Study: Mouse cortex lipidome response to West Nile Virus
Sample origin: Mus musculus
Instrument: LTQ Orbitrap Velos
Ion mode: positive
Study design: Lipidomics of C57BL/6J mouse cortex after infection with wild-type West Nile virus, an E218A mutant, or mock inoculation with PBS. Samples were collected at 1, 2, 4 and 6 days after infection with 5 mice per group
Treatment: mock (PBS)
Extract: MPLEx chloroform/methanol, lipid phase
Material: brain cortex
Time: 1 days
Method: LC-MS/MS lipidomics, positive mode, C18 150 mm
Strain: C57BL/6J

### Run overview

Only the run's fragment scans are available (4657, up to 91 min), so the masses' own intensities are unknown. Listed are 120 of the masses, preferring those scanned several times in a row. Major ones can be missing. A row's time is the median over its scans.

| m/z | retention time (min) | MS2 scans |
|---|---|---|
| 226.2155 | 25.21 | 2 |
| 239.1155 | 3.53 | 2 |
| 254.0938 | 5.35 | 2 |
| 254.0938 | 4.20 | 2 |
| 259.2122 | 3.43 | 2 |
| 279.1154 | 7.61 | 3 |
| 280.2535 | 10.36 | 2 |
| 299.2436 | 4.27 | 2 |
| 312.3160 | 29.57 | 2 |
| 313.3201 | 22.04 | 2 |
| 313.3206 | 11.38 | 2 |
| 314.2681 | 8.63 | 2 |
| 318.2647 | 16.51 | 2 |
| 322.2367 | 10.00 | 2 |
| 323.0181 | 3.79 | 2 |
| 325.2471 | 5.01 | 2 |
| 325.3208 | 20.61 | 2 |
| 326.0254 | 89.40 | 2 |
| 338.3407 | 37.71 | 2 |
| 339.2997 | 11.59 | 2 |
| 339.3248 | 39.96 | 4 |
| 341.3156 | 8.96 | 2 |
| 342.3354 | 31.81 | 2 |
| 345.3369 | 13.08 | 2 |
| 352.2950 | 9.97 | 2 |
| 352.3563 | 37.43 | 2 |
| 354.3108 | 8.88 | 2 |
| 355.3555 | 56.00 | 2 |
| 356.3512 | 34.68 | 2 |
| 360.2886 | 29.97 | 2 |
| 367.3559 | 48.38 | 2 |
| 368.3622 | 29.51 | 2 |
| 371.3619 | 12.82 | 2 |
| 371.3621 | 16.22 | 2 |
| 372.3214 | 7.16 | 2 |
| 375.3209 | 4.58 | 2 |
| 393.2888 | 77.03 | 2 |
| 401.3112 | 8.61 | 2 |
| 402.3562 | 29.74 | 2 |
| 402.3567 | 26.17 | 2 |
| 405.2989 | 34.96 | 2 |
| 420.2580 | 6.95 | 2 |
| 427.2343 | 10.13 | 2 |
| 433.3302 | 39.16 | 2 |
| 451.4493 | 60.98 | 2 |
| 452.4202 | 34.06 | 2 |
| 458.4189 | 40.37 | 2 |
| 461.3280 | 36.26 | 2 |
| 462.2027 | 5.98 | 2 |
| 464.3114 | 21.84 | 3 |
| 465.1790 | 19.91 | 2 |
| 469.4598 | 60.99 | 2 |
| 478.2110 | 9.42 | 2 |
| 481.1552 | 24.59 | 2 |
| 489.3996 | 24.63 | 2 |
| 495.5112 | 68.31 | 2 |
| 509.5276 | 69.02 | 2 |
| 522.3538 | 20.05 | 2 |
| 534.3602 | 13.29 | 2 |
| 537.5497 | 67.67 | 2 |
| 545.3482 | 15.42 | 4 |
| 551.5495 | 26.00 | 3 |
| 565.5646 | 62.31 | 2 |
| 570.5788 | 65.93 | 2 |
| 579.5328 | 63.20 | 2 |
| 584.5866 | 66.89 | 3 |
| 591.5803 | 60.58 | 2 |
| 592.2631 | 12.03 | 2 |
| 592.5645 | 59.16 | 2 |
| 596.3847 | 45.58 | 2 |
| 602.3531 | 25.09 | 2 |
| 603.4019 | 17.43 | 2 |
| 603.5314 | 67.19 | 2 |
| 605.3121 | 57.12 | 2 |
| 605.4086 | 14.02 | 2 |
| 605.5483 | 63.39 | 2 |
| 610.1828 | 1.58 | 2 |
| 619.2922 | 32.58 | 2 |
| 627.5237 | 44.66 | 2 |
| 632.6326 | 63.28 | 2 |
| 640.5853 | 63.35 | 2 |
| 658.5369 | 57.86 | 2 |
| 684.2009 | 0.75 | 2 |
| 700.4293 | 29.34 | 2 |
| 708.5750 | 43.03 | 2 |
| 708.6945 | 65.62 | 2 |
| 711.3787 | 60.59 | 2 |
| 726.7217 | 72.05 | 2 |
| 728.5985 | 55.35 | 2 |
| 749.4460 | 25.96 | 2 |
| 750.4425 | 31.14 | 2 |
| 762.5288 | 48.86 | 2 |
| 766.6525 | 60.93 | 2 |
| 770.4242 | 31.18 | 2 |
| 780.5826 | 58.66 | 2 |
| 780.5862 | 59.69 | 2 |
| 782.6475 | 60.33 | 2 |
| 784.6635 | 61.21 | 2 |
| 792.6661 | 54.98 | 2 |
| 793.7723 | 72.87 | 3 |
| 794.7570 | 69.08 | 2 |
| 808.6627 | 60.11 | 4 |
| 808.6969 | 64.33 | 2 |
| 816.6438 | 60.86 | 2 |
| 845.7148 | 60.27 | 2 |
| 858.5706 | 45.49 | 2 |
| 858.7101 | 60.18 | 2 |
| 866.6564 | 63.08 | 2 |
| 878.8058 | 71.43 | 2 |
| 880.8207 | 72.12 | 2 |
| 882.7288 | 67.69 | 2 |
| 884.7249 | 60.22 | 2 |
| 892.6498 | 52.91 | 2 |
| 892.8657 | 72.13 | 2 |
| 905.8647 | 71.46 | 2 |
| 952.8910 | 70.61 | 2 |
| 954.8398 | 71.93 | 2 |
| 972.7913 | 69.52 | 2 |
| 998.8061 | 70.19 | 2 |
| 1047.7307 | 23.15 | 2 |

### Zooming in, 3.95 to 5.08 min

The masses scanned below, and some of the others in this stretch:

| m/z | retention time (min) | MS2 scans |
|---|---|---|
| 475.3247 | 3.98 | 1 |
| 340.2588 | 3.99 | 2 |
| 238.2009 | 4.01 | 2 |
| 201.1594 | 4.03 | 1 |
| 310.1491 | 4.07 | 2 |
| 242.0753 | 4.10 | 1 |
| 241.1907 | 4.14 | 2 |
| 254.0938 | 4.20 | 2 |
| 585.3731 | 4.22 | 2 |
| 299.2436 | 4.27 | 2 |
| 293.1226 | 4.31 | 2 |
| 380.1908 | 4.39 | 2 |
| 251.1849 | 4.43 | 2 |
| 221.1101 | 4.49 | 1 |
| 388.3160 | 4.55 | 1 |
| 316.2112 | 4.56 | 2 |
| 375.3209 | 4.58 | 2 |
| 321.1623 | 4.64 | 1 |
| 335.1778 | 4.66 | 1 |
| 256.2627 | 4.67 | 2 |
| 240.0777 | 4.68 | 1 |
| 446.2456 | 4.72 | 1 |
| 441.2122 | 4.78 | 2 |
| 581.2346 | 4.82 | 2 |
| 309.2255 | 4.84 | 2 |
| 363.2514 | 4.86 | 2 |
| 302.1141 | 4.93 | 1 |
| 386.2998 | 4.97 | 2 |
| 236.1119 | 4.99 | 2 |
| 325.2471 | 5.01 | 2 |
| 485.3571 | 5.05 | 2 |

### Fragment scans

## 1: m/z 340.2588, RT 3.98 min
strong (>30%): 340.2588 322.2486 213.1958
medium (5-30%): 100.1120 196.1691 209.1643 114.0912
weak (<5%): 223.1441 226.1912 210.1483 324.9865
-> Likely formula C18H33N3O3 ([M+H]+, ion C18H34N3O3+).
Peaks:
- 340.2588 = precursor
- 322.2486 = C18H32N3O2+ (H2O lost)
- 226.1912 = C12H24N3O+
- 223.1441 = C12H19N2O2+
- 213.1958 = C12H25N2O+
- 210.1483 = C12H20NO2+
- 209.1643 = C12H21N2O+
- 196.1691 = C12H22NO+
- 114.0912 = C6H12NO+
- 100.1120 = C6H14N+
Possible structures for C18H33N3O3 [M+H]+ (probability):
- O=C1CCCCCNC(=O)CCCCC(=O)NCCCCCCN1 (in silico) (0.17)
- O=C1CCCCCNC(=O)CCCCCNC(=O)CCCCCN1 (0.12)
- other (0.71)

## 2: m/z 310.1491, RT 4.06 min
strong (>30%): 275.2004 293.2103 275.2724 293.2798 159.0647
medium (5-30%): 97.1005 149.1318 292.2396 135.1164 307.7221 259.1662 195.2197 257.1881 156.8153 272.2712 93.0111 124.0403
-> Tentative composition C12H24NO8+. This spectrum alone may not be enough to confirm it.

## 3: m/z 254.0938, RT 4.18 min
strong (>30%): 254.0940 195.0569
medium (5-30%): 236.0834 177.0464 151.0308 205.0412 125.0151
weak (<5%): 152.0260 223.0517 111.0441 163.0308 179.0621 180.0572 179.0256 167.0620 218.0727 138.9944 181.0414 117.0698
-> Likely formula C13H16ClNO2 ([M+H]+, ion C13H17ClNO2+). Class: Benzene and substituted derivatives.
Peaks:
- 254.0940 = precursor
- 236.0834 = C13H15ClNO+ (H2O lost)
- 223.0517 = C12H12ClO2+ (CH5N lost)
- 205.0412 = C12H10ClO+
- 195.0569 = C11H12ClO+ (C2H5NO lost)
- 180.0572 = C10H11ClN+ (C3H6O2 lost)
- 179.0621 = C11H12Cl+ (C2H5NO2 lost)
- 179.0256 = C10H8ClO+ (C3H9NO lost)
- 177.0464 = C11H10Cl+ (C2H7NO2 lost)
- 163.0308 = C10H8Cl+ (C3H9NO2 lost)
- 152.0260 = C8H7ClN+
- 151.0308 = C9H8Cl+
- 125.0151 = C7H6Cl+
- 111.0441 = C6H7O2+
Possible structures for C13H16ClNO2 [M+H]+ (probability):
- Cyclohexanone, 2-(2-chlorophenyl)-6-hydroxy-2-(methylamino), CNC1(c2ccccc2Cl)CCCC(O)C1=O (0.38)
- CNC1(c2ccccc2Cl)CCC(O)CC1=O (0.11)
- 4-Hydroxyketamine, CNC1(c2ccccc2Cl)CC(O)CCC1=O (0.06)
- other (0.45)

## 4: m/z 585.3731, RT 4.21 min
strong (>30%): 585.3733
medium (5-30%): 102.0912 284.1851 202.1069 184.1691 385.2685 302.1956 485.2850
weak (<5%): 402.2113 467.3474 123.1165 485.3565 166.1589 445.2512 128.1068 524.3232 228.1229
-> Likely formula C30H52N2O9 ([M+H]+, ion C30H53N2O9+).
Peaks:
- 585.3733 = precursor
- 485.3565 = C26H49N2O6+
- 485.2850 = C24H41N2O8+
- 467.3474 = C26H47N2O5+
- 402.2113 = C19H32NO8+
- 385.2685 = C20H37N2O5+
- 302.1956 = C15H28NO5+
- 284.1851 = C15H26NO4+
- 202.1069 = C9H16NO4+
- 184.1691 = C11H22NO+
- 166.1589 = C11H20N+
- 128.1068 = C7H14NO+
- 123.1165 = C9H15+
- 102.0912 = C5H12NO+

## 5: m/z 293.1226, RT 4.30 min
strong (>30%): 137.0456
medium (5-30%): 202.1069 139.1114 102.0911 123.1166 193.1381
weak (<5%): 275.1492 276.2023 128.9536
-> Low-mass fragments fit 137.0456 C5H5N4O+, 102.0911 C5H12NO+. Tentative formulas, best first: C13H25O3S2+ 0.10; C13H17N4O4+ 0.10. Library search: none.

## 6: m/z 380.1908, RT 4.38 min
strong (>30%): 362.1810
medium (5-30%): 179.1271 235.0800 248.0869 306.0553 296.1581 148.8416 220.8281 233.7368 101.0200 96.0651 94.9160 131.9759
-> Mass differences fit H2O to 362.1810. Tentative formulas, best first: C16H30NO9+ 0.76. Top candidate: [M+H]+ of C16H29NO9. Under C16H30NO9+: assigned ions: 362.1810 C16H28NO8+, 235.0800 C9H15O7+, 179.1271 C8H19O4+. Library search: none.

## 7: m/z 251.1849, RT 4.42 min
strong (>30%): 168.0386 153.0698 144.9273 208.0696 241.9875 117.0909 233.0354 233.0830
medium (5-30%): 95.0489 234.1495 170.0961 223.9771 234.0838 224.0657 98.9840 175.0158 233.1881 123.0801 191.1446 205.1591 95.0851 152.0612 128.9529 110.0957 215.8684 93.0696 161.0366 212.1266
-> Tentative composition C12H27O5+. This scan alone may not settle the call.

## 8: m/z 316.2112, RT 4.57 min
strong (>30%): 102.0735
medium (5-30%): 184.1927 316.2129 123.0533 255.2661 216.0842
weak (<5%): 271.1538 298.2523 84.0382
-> Composition C16H30NO5+; not identified further. This scan alone may not settle the call. Some main peaks are unassigned, so the spectrum may be mixed.

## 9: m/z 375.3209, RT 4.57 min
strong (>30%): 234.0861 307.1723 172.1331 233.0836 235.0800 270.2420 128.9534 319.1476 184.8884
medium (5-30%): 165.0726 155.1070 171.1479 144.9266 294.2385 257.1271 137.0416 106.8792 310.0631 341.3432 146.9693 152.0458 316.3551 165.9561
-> Low-mass fragments fit 172.1331 C9H18NO2+, 155.1070 C9H15O2+. Formula: undetermined. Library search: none.

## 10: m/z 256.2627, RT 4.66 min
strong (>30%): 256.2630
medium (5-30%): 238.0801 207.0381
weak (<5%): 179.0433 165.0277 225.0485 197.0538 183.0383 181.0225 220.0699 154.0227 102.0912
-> Tentative composition C16H34NO+. This scan alone may not settle the call.

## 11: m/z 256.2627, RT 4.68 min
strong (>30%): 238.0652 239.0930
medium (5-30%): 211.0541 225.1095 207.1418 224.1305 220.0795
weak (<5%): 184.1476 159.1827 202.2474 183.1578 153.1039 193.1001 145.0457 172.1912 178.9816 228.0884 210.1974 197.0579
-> Tentative composition C16H34NO+. Some main peaks are unassigned, so the spectrum may be mixed.

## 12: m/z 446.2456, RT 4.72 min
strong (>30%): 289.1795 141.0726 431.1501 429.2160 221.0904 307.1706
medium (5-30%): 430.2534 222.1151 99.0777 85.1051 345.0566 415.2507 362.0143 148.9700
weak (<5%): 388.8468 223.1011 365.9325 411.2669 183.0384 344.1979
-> Tentative composition C24H36N3O3S+.
Peaks:
- 307.1706 = C16H25N3OS+•
- 289.1795 = C18H25O3+
- 222.1151 = C9H20NO3S+
- 141.0726 = C8H13S+

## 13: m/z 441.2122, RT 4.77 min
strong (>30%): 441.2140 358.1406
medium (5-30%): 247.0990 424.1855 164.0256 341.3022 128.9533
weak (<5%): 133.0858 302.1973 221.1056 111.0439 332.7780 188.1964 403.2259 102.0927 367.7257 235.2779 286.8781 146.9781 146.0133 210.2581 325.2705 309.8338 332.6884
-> Tentative composition C23H29N4O5+. This scan alone may not settle the call.
Peaks:
- 441.2140 = precursor
- 424.1855 = C23H26N3O5+ (NH3 lost)
- 358.1406 = C18H20N3O5+ (C5H9N lost)
- 302.1973 = C18H26N2O2+•
- 247.0990 = C17H13NO+•
- 111.0439 = C6H7O2+

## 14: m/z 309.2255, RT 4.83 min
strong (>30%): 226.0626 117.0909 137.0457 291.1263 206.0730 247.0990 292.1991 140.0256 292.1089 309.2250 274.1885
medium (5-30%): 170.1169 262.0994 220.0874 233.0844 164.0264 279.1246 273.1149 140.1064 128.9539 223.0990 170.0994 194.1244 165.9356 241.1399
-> Mass differences fit NH3 to 292.1991, H2O + NH3 to 274.1885. Low-mass fragments fit 117.0909 C6H13O2+. Formula: undetermined. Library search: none.

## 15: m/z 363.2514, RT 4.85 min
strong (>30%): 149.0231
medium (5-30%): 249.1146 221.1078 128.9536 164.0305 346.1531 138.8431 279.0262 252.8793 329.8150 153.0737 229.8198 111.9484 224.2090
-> Tentative composition C22H35O4+.

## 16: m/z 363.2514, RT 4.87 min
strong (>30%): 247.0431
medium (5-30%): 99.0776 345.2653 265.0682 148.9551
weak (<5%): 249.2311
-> Tentative composition C22H35O4+. This scan alone may not settle the call. Some main peaks are unassigned, so the spectrum may be mixed.

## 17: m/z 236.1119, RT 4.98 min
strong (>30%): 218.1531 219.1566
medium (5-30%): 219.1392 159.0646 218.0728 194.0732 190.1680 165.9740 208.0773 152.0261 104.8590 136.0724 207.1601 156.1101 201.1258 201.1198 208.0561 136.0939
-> Tentative composition C9H18NO6+. This scan alone may not settle the call.

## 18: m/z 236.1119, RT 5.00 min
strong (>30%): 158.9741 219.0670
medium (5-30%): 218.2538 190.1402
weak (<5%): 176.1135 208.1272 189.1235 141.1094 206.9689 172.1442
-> Tentative composition C9H18NO6+. This scan alone may not settle the call. Some main peaks are unassigned, so the spectrum may be mixed.

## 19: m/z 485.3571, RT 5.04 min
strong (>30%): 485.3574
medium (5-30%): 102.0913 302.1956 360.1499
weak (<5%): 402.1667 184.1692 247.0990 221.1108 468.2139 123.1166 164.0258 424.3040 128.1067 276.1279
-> [M+H]+ of C26H48N2O6; best candidate, uncertain: CC1(C)CC(OC(=O)CCC(=O)OC2CC(C)(C)N(CCO)C(C)(C)C2)CC(C)(C)N1CCO.
Peaks:
- 485.3574 = precursor
- 302.1956 = C15H28NO5+
- 184.1692 = C11H22NO+
- 123.1166 = C9H15+
- 102.0913 = C5H12NO+
Possible structures for C26H48N2O6 [M+H]+ (probability):
- CC1(C)CC(OC(=O)CCC(=O)OC2CC(C)(C)N(CCO)C(C)(C)C2)CC(C)(C)N1CCO (0.68)
- CCON1C(C)(C)CC(OC(=O)CCC(=O)OC2CC(C)(C)N(OCC)C(C)(C)C2)CC1(C)C (0.04)
- other (0.28)

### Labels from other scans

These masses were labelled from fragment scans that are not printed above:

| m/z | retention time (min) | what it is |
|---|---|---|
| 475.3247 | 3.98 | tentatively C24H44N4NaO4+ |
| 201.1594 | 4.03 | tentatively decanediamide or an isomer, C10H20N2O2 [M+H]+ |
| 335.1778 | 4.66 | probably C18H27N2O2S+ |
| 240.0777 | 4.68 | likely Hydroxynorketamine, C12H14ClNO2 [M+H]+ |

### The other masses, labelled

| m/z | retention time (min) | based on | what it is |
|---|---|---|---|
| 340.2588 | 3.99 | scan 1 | probably C18H33N3O3 [M+H]+ |
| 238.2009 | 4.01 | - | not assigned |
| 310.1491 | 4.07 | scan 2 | tentatively C12H24NO8+ |
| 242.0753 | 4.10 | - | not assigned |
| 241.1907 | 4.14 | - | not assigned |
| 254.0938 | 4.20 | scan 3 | probably C13H16ClNO2 [M+H]+ |
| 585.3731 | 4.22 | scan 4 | probably C30H52N2O9 [M+H]+ |
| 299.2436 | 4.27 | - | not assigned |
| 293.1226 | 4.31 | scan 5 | not assigned |
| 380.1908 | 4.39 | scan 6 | not assigned |
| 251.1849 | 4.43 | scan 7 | tentatively C12H27O5+ |
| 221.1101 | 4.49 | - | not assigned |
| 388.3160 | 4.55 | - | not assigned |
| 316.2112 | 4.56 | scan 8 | probably C16H30NO5+ (the spectrum may be mixed) |
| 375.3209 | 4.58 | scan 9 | not assigned |
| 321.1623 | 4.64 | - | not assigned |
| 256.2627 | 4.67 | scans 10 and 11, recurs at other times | tentatively C16H34NO+ (perhaps background, or a peak's tail) |
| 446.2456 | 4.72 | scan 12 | tentatively C24H36N3O3S+ |
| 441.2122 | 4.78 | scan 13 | tentatively C23H29N4O5+ |
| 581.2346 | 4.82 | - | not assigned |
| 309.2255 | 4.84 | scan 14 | not assigned |
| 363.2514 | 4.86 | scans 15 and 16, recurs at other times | tentatively C22H35O4+ (perhaps background, or a peak's tail) |
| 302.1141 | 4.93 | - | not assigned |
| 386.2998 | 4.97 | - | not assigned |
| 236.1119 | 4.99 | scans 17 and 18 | tentatively C9H18NO6+ |
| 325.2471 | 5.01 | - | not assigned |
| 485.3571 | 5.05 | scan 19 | tentatively CC1(C)CC(OC(=O)CCC(=O)OC2CC(C)(C)N(CCO)C(C)(C)C2)CC(C)(C)N1CCO, C26H48N2O6 [M+H]+, usually a lab contaminant |